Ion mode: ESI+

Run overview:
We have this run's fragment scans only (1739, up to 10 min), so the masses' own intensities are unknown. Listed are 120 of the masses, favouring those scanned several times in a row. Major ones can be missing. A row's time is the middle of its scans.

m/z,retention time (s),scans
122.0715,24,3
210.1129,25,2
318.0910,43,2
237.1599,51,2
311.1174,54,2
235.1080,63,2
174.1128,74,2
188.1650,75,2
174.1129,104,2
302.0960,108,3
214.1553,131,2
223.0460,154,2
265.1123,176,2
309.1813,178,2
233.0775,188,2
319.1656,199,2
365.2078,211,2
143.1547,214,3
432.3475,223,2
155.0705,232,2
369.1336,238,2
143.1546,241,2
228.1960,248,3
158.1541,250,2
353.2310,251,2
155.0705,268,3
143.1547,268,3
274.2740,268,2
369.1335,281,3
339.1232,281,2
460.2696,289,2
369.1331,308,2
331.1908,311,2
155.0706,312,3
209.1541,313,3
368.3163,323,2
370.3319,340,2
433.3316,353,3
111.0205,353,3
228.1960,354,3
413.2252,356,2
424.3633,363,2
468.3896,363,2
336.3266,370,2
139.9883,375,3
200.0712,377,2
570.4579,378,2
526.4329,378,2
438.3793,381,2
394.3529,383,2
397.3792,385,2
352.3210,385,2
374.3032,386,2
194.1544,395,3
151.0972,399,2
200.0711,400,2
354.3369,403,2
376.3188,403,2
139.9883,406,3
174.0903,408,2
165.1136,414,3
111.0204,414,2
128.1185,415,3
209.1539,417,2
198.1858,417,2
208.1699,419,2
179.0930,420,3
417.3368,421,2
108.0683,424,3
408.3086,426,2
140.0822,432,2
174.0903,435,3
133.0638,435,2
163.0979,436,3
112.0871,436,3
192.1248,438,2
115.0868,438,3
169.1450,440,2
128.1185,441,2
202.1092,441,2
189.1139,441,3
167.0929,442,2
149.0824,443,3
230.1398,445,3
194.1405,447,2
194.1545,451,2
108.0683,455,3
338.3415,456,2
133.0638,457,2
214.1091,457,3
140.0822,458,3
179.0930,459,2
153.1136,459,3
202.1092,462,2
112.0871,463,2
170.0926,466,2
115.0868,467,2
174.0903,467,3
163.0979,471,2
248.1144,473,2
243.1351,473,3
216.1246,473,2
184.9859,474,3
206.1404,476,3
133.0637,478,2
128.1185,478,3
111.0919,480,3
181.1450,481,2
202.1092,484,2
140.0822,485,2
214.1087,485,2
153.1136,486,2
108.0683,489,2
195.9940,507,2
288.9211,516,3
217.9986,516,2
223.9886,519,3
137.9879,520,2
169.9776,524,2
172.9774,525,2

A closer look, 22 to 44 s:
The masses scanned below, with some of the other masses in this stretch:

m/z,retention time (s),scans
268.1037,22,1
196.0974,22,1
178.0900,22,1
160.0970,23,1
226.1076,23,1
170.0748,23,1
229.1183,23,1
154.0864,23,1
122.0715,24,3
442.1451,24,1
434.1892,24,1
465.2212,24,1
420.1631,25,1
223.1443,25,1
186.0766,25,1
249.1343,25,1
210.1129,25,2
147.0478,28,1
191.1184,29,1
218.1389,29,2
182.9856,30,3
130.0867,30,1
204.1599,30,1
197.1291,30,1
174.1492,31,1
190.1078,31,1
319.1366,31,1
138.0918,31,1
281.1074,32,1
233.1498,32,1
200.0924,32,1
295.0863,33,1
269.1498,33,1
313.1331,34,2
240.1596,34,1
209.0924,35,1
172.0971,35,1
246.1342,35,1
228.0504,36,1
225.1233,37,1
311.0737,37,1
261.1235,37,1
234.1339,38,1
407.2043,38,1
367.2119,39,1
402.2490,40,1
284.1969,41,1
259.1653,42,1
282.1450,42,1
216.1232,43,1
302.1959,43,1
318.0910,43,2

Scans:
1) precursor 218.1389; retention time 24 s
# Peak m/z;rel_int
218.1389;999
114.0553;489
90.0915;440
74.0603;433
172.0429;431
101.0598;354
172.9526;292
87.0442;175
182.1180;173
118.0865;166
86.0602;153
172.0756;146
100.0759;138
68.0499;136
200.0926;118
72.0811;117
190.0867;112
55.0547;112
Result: The ion is C10H20NO4+. Class: Carboxylic acids and derivatives. A better scan would help confirm this.
Peak assignments: 218.1389 = C10H20NO4+ (precursor); 182.1180 = C10H16NO2+ (2 H2O lost); 118.0865 = C5H12NO2+ (C5H8O2 lost); 114.0553 = C5H8NO2+ (C5H12O2 lost); 101.0598 = C5H9O2+ (C5H11NO2 lost); 100.0759 = C5H10NO+ (C5H10O3 lost); 90.0915 = C4H12NO+ (C6H8O3 lost); 87.0442 = C4H7O2+ (C6H13NO2 lost); 86.0602 = C4H8NO+ (C6H12O3 lost); 74.0603 = C3H8NO+ (C7H12O3 lost); 72.0811 = C4H10N+ (C6H10O4 lost); 68.0499 = C4H6N+ (C6H14O4 lost); 55.0547 = C4H7+ (C6H13NO4 lost)

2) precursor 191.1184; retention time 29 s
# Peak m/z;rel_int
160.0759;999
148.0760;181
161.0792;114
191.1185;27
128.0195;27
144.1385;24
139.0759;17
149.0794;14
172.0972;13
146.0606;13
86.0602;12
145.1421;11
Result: Likely N-Methylserotonin, CNCCc1c[nH]c2ccc(O)cc12 (C11H14N2O, [M+H]+). Class: Indoles and derivatives.
Ranked candidates for C11H14N2O [M+H]+: N-Methylserotonin, CNCCc1c[nH]c2ccc(O)cc12, p=0.78; something else, p=0.22
Peak assignments: 191.1185 = C11H15N2O+ (precursor); 160.0759 = C10H10NO+ (CH5N lost); 148.0760 = C9H10NO+ (C2H5N lost)

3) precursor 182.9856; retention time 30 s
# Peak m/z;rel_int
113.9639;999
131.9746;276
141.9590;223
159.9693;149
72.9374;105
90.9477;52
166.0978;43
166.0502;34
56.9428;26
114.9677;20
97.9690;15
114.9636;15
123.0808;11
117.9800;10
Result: Likely inorganic or metal-containing ion.

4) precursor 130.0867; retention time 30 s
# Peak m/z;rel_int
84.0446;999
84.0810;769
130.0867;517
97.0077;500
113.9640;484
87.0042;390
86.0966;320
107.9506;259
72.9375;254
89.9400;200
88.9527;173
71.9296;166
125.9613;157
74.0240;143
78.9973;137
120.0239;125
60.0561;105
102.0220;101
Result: Likely formula C6H11NO2 ([M+H]+, ion C6H12NO2+).

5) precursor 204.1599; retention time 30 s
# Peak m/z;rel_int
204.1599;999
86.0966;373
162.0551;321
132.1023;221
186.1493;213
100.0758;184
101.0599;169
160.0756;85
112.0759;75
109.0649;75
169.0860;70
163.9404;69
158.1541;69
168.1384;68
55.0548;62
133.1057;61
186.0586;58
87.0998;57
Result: Likely formula C10H21NO3 ([M+H]+, ion C10H22NO3+).
Peak assignments: 204.1599 = C10H22NO3+ (precursor); 186.1493 = C10H20NO2+ (H2O lost); 168.1384 = C10H18NO+ (2 H2O lost); 158.1541 = C9H20NO+ (CH2O2 lost); 132.1023 = C6H14NO2+ (C4H8O lost); 112.0759 = C6H10NO+; 109.0649 = C7H9O+; 101.0599 = C5H9O2+ (C5H13NO lost); 100.0758 = C5H10NO+ (C5H12O2 lost); 86.0966 = C5H12N+ (C5H10O3 lost); 55.0548 = C4H7+ (C6H15NO3 lost)

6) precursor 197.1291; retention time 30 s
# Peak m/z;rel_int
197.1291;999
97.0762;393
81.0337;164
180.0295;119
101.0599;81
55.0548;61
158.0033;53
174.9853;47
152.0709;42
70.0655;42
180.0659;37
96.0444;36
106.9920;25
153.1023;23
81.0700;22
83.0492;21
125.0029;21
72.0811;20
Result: Ion formula probably C10H17N2O2+.
Peak assignments: 197.1291 = C10H17N2O2+ (precursor); 153.1023 = C8H13N2O+ (C2H4O lost); 152.0709 = C8H10NO2+ (C2H7N lost); 101.0599 = C5H9O2+ (C5H8N2 lost); 97.0762 = C5H9N2+ (C5H8O2 lost); 96.0444 = C5H6NO+ (C5H11NO lost); 83.0492 = C5H7O+ (C5H10N2O lost); 81.0700 = C6H9+ (C4H8N2O2 lost); 81.0337 = C5H5O+ (C5H12N2O lost); 72.0811 = C4H10N+ (C6H7NO2 lost); 70.0655 = C4H8N+ (C6H9NO2 lost); 55.0548 = C4H7+ (C6H10N2O2 lost)

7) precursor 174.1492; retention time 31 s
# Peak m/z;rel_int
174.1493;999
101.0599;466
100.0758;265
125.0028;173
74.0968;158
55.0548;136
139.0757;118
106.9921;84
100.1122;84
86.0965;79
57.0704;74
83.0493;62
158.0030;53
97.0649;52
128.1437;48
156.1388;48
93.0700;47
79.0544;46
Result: Likely formula C9H19NO2 ([M+H]+, ion C9H20NO2+).
Peak assignments: 174.1493 = C9H20NO2+ (precursor); 156.1388 = C9H18NO+ (H2O lost); 128.1437 = C8H18N+ (CH2O2 lost); 101.0599 = C5H9O2+ (C4H11N lost); 100.1122 = C6H14N+ (C3H6O2 lost); 100.0758 = C5H10NO+ (C4H10O lost); 97.0649 = C6H9O+; 93.0700 = C7H9+; 86.0965 = C5H12N+ (C4H8O2 lost); 83.0493 = C5H7O+; 79.0544 = C6H7+; 74.0968 = C4H12N+ (C5H8O2 lost); 57.0704 = C4H9+ (C5H11NO2 lost); 55.0548 = C4H7+ (C5H13NO2 lost)

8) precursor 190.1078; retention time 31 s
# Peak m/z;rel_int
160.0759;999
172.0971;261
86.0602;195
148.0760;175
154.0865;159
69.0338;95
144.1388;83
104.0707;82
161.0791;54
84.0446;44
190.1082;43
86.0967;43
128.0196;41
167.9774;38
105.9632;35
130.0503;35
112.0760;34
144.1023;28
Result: The ion is C8H16NO4+. Much of the strong signal is not assigned to this ion.

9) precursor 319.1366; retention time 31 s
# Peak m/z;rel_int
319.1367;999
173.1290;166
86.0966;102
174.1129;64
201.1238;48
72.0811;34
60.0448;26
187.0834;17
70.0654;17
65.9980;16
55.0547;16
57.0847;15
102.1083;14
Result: Fragments with one fitting formula: 174.1129 C8H16NO3+, 173.1290 C8H17N2O2+, 86.0966 C5H12N+, 72.0811 C4H10N+, 70.0654 C4H8N+, 60.0448 C2H6NO+, 55.0547 C4H7+. Formula candidates: C10H19N6O6+ 0.21.

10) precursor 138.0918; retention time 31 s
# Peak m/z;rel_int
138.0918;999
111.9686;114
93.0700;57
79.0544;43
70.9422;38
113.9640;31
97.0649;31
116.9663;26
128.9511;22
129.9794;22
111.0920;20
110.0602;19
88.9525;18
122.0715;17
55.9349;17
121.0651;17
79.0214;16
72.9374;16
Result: Ion formula probably C8H12NO+. A better scan would help confirm this.

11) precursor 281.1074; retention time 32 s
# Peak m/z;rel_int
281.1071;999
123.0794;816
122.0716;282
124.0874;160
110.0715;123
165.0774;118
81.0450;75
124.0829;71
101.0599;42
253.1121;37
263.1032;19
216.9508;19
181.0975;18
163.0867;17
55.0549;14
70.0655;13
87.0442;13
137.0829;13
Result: Tentatively Cc1ncc(Cn2c(C)c(CCO)sc2=O)c(N)n1 (C12H16N4O2S, [M+H]+).
Ranked candidates for C12H16N4O2S [M+H]+: Cc1ncc(Cn2c(C)c(CCO)sc2=O)c(N)n1, p=0.63; something else, p=0.37
Peak assignments: 281.1071 = C12H17N4O2S+ (precursor); 253.1121 = C11H17N4OS+ (CO lost); 165.0774 = C7H9N4O+ (C5H8OS lost); 124.0874 = C6H10N3+ (C6H7NO2S lost); 123.0794 = C6H9N3+•; 122.0716 = C6H8N3+ (C6H9NO2S lost); 110.0715 = C5H8N3+ (C7H9NO2S lost); 101.0599 = C5H9O2+ (C7H8N4S lost); 81.0450 = C4H5N2+

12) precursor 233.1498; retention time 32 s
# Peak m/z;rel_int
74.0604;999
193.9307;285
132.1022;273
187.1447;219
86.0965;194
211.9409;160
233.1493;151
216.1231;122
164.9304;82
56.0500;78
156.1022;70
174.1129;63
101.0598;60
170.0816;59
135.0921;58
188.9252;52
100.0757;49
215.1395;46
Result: Likely formula C10H20N2O4 ([M+H]+, ion C10H21N2O4+). Class: Carboxylic acids and derivatives.
Ranked candidates for C10H20N2O4 [M+H]+: Threonylleucine, CC(C)CC(NC(=O)C(N)C(C)O)C(=O)O, p=0.22; Thr-Ile, CCC(C)C(NC(=O)C(N)C(C)O)C(=O)O, p=0.11; something else, p=0.67
Peak assignments: 233.1493 = C10H21N2O4+ (precursor); 216.1231 = C10H18NO4+ (NH3 lost); 215.1395 = C10H19N2O3+ (H2O lost); 187.1447 = C9H19N2O2+ (CH2O2 lost); 174.1129 = C8H16NO3+ (C2H5NO lost); 170.0816 = C8H12NO3+; 156.1022 = C8H14NO2+ (C2H7NO2 lost); 135.0921 = C8H11N2+; 132.1022 = C6H14NO2+ (C4H7NO2 lost); 101.0598 = C5H9O2+ (C5H12N2O2 lost); 100.0757 = C5H10NO+ (C5H11NO3 lost); 86.0965 = C5H12N+ (C5H9NO4 lost); 74.0604 = C3H8NO+ (C7H13NO3 lost); 56.0500 = C3H6N+ (C7H15NO4 lost)

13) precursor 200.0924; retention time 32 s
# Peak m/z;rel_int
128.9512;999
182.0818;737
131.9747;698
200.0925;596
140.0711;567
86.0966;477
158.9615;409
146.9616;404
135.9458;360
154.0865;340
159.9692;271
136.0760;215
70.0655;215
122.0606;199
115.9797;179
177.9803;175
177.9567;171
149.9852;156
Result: The ion is C9H14NO4+. A better scan would help confirm this.

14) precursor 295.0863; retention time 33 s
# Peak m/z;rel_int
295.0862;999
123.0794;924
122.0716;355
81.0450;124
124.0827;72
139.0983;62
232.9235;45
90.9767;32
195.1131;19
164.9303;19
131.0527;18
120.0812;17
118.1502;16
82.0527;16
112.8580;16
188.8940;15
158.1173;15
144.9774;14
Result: Ion formula probably C12H15N4O3S+.
Ranked candidates for C12H14N4O3S [M+H]+: Cc1ncc(Cn2c(C)c(CC(=O)O)sc2=O)c(N)n1 (in silico), p=0.13; something else, p=0.87
Peak assignments: 295.0862 = C12H15N4O3S+ (precursor); 139.0983 = C6H11N4+ (C6H4O3S lost); 123.0794 = C6H9N3+•; 122.0716 = C6H8N3+ (C6H7NO3S lost); 81.0450 = C4H5N2+

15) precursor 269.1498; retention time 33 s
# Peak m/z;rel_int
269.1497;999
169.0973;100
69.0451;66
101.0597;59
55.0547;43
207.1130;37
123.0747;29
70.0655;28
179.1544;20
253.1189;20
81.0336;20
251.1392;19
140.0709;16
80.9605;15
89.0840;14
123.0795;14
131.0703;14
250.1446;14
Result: Likely formula C13H20N2O4 ([M+H]+, ion C13H21N2O4+).
Peak assignments: 269.1497 = C13H21N2O4+ (precursor); 253.1189 = C12H17N2O4+ (CH4 lost); 251.1392 = C13H19N2O3+ (H2O lost); 207.1130 = C11H15N2O2+ (C2H6O2 lost); 179.1544 = C11H19N2+ (C2H2O4 lost); 169.0973 = C8H13N2O2+ (C5H8O2 lost); 140.0709 = C7H10NO2+ (C6H11NO2 lost); 131.0703 = C6H11O3+ (C7H10N2O lost); 101.0597 = C5H9O2+ (C8H12N2O2 lost); 81.0336 = C5H5O+ (C8H16N2O3 lost); 70.0655 = C4H8N+ (C9H13NO4 lost); 69.0451 = C3H5N2+; 55.0547 = C4H7+

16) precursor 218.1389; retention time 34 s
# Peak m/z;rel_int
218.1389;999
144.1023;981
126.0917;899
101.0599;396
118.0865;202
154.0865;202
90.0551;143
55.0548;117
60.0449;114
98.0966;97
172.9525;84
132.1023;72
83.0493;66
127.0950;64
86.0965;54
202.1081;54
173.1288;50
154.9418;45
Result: The ion is C10H20NO4+. Class: Carboxylic acids and derivatives.
Peak assignments: 218.1389 = C10H20NO4+ (precursor); 202.1081 = C9H16NO4+ (CH4 lost); 154.0865 = C8H12NO2+; 144.1023 = C7H14NO2+ (C3H6O2 lost); 132.1023 = C6H14NO2+ (C4H6O2 lost); 126.0917 = C7H12NO+ (C3H8O3 lost); 118.0865 = C5H12NO2+ (C5H8O2 lost); 101.0599 = C5H9O2+ (C5H11NO2 lost); 98.0966 = C6H12N+ (C4H8O4 lost); 90.0551 = C3H8NO2+ (C7H12O2 lost); 86.0965 = C5H12N+ (C5H8O4 lost); 83.0493 = C5H7O+ (C5H13NO3 lost); 60.0449 = C2H6NO+ (C8H14O3 lost); 55.0548 = C4H7+ (C6H13NO4 lost)

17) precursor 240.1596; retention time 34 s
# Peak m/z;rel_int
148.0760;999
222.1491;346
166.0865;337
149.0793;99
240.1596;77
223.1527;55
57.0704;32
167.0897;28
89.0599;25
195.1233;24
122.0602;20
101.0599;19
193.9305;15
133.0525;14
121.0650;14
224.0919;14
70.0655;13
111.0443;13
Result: [M+H]+, C13H21NO3, CC(C)(C)NCC(O)c1ccc(O)c(CO)c1, Salbutamol [level 2]. (Benzene and substituted derivatives).
Peak assignments: 240.1596 = C13H22NO3+ (precursor); 222.1491 = C13H20NO2+ (H2O lost); 166.0865 = C9H12NO2+ (C4H10O lost); 121.0650 = C8H9O+ (C5H13NO2 lost); 57.0704 = C4H9+ (piece *C(C)(C)C)

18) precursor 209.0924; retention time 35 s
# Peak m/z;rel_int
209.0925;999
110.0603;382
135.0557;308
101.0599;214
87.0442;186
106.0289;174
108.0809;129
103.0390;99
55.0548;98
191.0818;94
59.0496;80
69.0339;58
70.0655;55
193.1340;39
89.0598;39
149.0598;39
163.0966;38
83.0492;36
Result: Likely formula C10H12N2O3 ([M+H]+, ion C10H13N2O3+).
Peak assignments: 209.0925 = C10H13N2O3+ (precursor); 191.0818 = C10H11N2O2+ (H2O lost); 149.0598 = C9H9O2+ (CH4N2O lost); 135.0557 = C7H7N2O+ (C3H6O2 lost); 110.0603 = C6H8NO+ (C4H5NO2 lost); 108.0809 = C7H10N+ (C3H3NO3 lost); 106.0289 = C6H4NO+ (C4H9NO2 lost); 103.0390 = C4H7O3+ (C6H6N2 lost); 101.0599 = C5H9O2+ (C5H4N2O lost); 89.0598 = C4H9O2+ (C6H4N2O lost); 87.0442 = C4H7O2+ (C6H6N2O lost); 83.0492 = C5H7O+ (C5H6N2O2 lost); 70.0655 = C4H8N+ (C6H5NO3 lost); 69.0339 = C4H5O+ (C6H8N2O2 lost); 59.0496 = C3H7O+ (C7H6N2O2 lost); 55.0548 = C4H7+ (C6H6N2O3 lost)

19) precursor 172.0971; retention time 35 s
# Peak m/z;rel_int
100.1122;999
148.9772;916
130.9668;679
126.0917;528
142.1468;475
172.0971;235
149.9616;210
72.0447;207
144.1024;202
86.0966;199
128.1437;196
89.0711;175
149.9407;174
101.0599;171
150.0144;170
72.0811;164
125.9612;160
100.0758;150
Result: The ion is C8H14NO3+. Much of the strong signal is not assigned to this ion.

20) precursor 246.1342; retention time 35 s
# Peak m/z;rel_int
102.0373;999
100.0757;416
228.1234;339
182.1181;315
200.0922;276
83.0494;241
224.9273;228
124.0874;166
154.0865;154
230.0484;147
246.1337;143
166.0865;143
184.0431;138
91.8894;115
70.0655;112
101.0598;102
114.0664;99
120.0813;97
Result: Likely formula C11H19NO5 ([M+H]+, ion C11H20NO5+). A better scan would help confirm this.
Peak assignments: 246.1337 = C11H20NO5+ (precursor); 228.1234 = C11H18NO4+ (H2O lost); 200.0922 = C9H14NO4+ (C2H6O lost); 182.1181 = C10H16NO2+ (CH2O2 + H2O lost); 166.0865 = C9H12NO2+; 154.0865 = C8H12NO2+ (C3H8O3 lost); 120.0813 = C8H10N+; 101.0598 = C5H9O2+ (C6H11NO3 lost); 100.0757 = C5H10NO+ (C6H10O4 lost); 83.0494 = C5H7O+ (C6H13NO4 lost); 70.0655 = C4H8N+ (C7H12O5 lost)

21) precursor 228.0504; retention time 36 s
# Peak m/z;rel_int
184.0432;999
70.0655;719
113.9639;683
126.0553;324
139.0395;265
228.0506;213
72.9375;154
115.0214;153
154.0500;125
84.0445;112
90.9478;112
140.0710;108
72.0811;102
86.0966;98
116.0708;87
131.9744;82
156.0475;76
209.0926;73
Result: Ion formula probably C9H10NO6+. A better scan would help confirm this.

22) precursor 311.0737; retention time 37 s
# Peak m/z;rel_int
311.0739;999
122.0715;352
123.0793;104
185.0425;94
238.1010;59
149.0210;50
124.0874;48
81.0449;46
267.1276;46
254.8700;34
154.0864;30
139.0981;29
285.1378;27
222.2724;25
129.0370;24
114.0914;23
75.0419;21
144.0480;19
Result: Ion formula probably C12H16NaO8+. A better scan would help confirm this.

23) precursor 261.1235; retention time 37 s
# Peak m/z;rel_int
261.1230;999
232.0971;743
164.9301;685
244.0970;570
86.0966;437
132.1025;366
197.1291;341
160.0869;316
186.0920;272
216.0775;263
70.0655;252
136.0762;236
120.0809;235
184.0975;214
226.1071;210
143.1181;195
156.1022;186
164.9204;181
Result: Likely formula C14H16N2O3 ([M+H]+, ion C14H17N2O3+).
Peak assignments: 261.1230 = C14H17N2O3+ (precursor); 244.0970 = C14H14NO3+ (NH3 lost); 232.0971 = C13H14NO3+ (CH3N lost); 216.0775 = C13H12O3+•; 186.0920 = C12H12NO+ (C2H5NO2 lost); 184.0975 = C9H14NO3+ (C5H3N lost); 156.1022 = C8H14NO2+ (C6H3NO lost); 136.0762 = C8H10NO+ (C6H7NO2 lost); 120.0809 = C8H10N+ (C6H7NO3 lost); 86.0966 = C5H12N+ (C9H5NO3 lost); 70.0655 = C4H8N+ (C10H9NO3 lost)

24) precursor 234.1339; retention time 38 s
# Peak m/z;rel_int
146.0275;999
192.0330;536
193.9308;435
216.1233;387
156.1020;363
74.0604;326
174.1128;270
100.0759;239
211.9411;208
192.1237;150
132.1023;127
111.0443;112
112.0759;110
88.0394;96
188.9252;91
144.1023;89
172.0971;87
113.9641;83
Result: Ion formula probably C10H20NO5+.

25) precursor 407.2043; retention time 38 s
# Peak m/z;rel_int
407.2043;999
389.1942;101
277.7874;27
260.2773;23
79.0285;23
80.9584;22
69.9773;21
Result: Ion formula probably C20H32NaO7+.

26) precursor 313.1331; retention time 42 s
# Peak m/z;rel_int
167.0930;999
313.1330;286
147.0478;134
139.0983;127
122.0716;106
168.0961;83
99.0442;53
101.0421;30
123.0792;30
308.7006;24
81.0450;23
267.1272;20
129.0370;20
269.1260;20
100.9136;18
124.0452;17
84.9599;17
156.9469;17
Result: Formula C13H20N4O3S ([M+H]+), rings plus double bonds: 6. No structure assigned.
Peak assignments: 313.1330 = C13H21N4O3S+ (precursor); 167.0930 = C7H11N4O+ (C6H10O2S lost); 147.0478 = C6H11O2S+ (C7H10N4O lost); 139.0983 = C6H11N4+ (C7H10O3S lost); 122.0716 = C6H8N3+ (C7H13NO3S lost); 99.0442 = C5H7O2+

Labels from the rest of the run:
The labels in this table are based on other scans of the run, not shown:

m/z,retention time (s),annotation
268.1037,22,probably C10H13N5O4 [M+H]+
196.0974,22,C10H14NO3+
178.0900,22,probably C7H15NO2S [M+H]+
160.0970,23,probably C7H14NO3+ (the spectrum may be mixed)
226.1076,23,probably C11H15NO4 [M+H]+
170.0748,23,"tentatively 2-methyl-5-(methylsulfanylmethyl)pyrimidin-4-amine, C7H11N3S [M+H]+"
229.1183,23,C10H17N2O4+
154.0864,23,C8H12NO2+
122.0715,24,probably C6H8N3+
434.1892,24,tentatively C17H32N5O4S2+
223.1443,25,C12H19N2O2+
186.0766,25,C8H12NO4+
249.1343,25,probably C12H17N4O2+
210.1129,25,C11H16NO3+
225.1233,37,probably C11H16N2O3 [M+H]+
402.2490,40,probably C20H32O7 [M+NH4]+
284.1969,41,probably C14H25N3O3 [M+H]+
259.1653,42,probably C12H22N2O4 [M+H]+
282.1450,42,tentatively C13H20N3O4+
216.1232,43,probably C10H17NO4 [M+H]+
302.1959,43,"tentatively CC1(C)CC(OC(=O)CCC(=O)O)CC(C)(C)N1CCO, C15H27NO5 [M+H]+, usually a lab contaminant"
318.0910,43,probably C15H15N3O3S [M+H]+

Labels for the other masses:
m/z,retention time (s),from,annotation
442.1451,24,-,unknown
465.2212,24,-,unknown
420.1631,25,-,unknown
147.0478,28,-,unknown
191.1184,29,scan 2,"likely N-Methylserotonin, C11H14N2O [M+H]+"
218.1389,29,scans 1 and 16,probably C10H20NO4+
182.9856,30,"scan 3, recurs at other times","probably an inorganic or metal-containing ion (perhaps background, or a peak's tail)"
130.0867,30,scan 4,probably C6H11NO2 [M+H]+
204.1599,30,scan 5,probably C10H21NO3 [M+H]+
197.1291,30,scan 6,tentatively C10H17N2O2+
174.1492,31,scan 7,probably C9H19NO2 [M+H]+
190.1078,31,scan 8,probably C8H16NO4+ (the spectrum may be mixed)
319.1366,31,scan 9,unknown
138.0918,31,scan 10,tentatively C8H12NO+
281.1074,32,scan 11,"tentatively Cc1ncc(Cn2c(C)c(CCO)sc2=O)c(N)n1, C12H16N4O2S [M+H]+"
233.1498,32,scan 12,probably C10H20N2O4 [M+H]+
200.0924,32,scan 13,probably C9H14NO4+
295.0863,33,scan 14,tentatively C12H15N4O3S+
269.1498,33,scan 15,probably C13H20N2O4 [M+H]+
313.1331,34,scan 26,probably C13H20N4O3S [M+H]+
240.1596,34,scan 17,"putatively Salbutamol, C13H21NO3 [M+H]+"
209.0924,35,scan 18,probably C10H12N2O3 [M+H]+
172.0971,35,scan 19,probably C8H14NO3+ (the spectrum may be mixed)
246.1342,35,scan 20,probably C11H19NO5 [M+H]+
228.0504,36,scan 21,tentatively C9H10NO6+
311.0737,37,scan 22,tentatively C12H16NaO8+
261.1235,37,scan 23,probably C14H16N2O3 [M+H]+
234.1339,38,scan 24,tentatively C10H20NO5+
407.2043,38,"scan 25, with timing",probably [M+Na]+ of the molecule that gives 402.2490 (C20H32O7)
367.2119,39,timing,probably [M+H-H2O]+ of the molecule that gives 402.2490 (C20H32O7)

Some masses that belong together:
- At 40 s, 3 masses probably come from one molecule, C20H32O7: 402.2490 [M+NH4]+, 407.2043 [M+Na]+ and 367.2119 [M+H-H2O]+.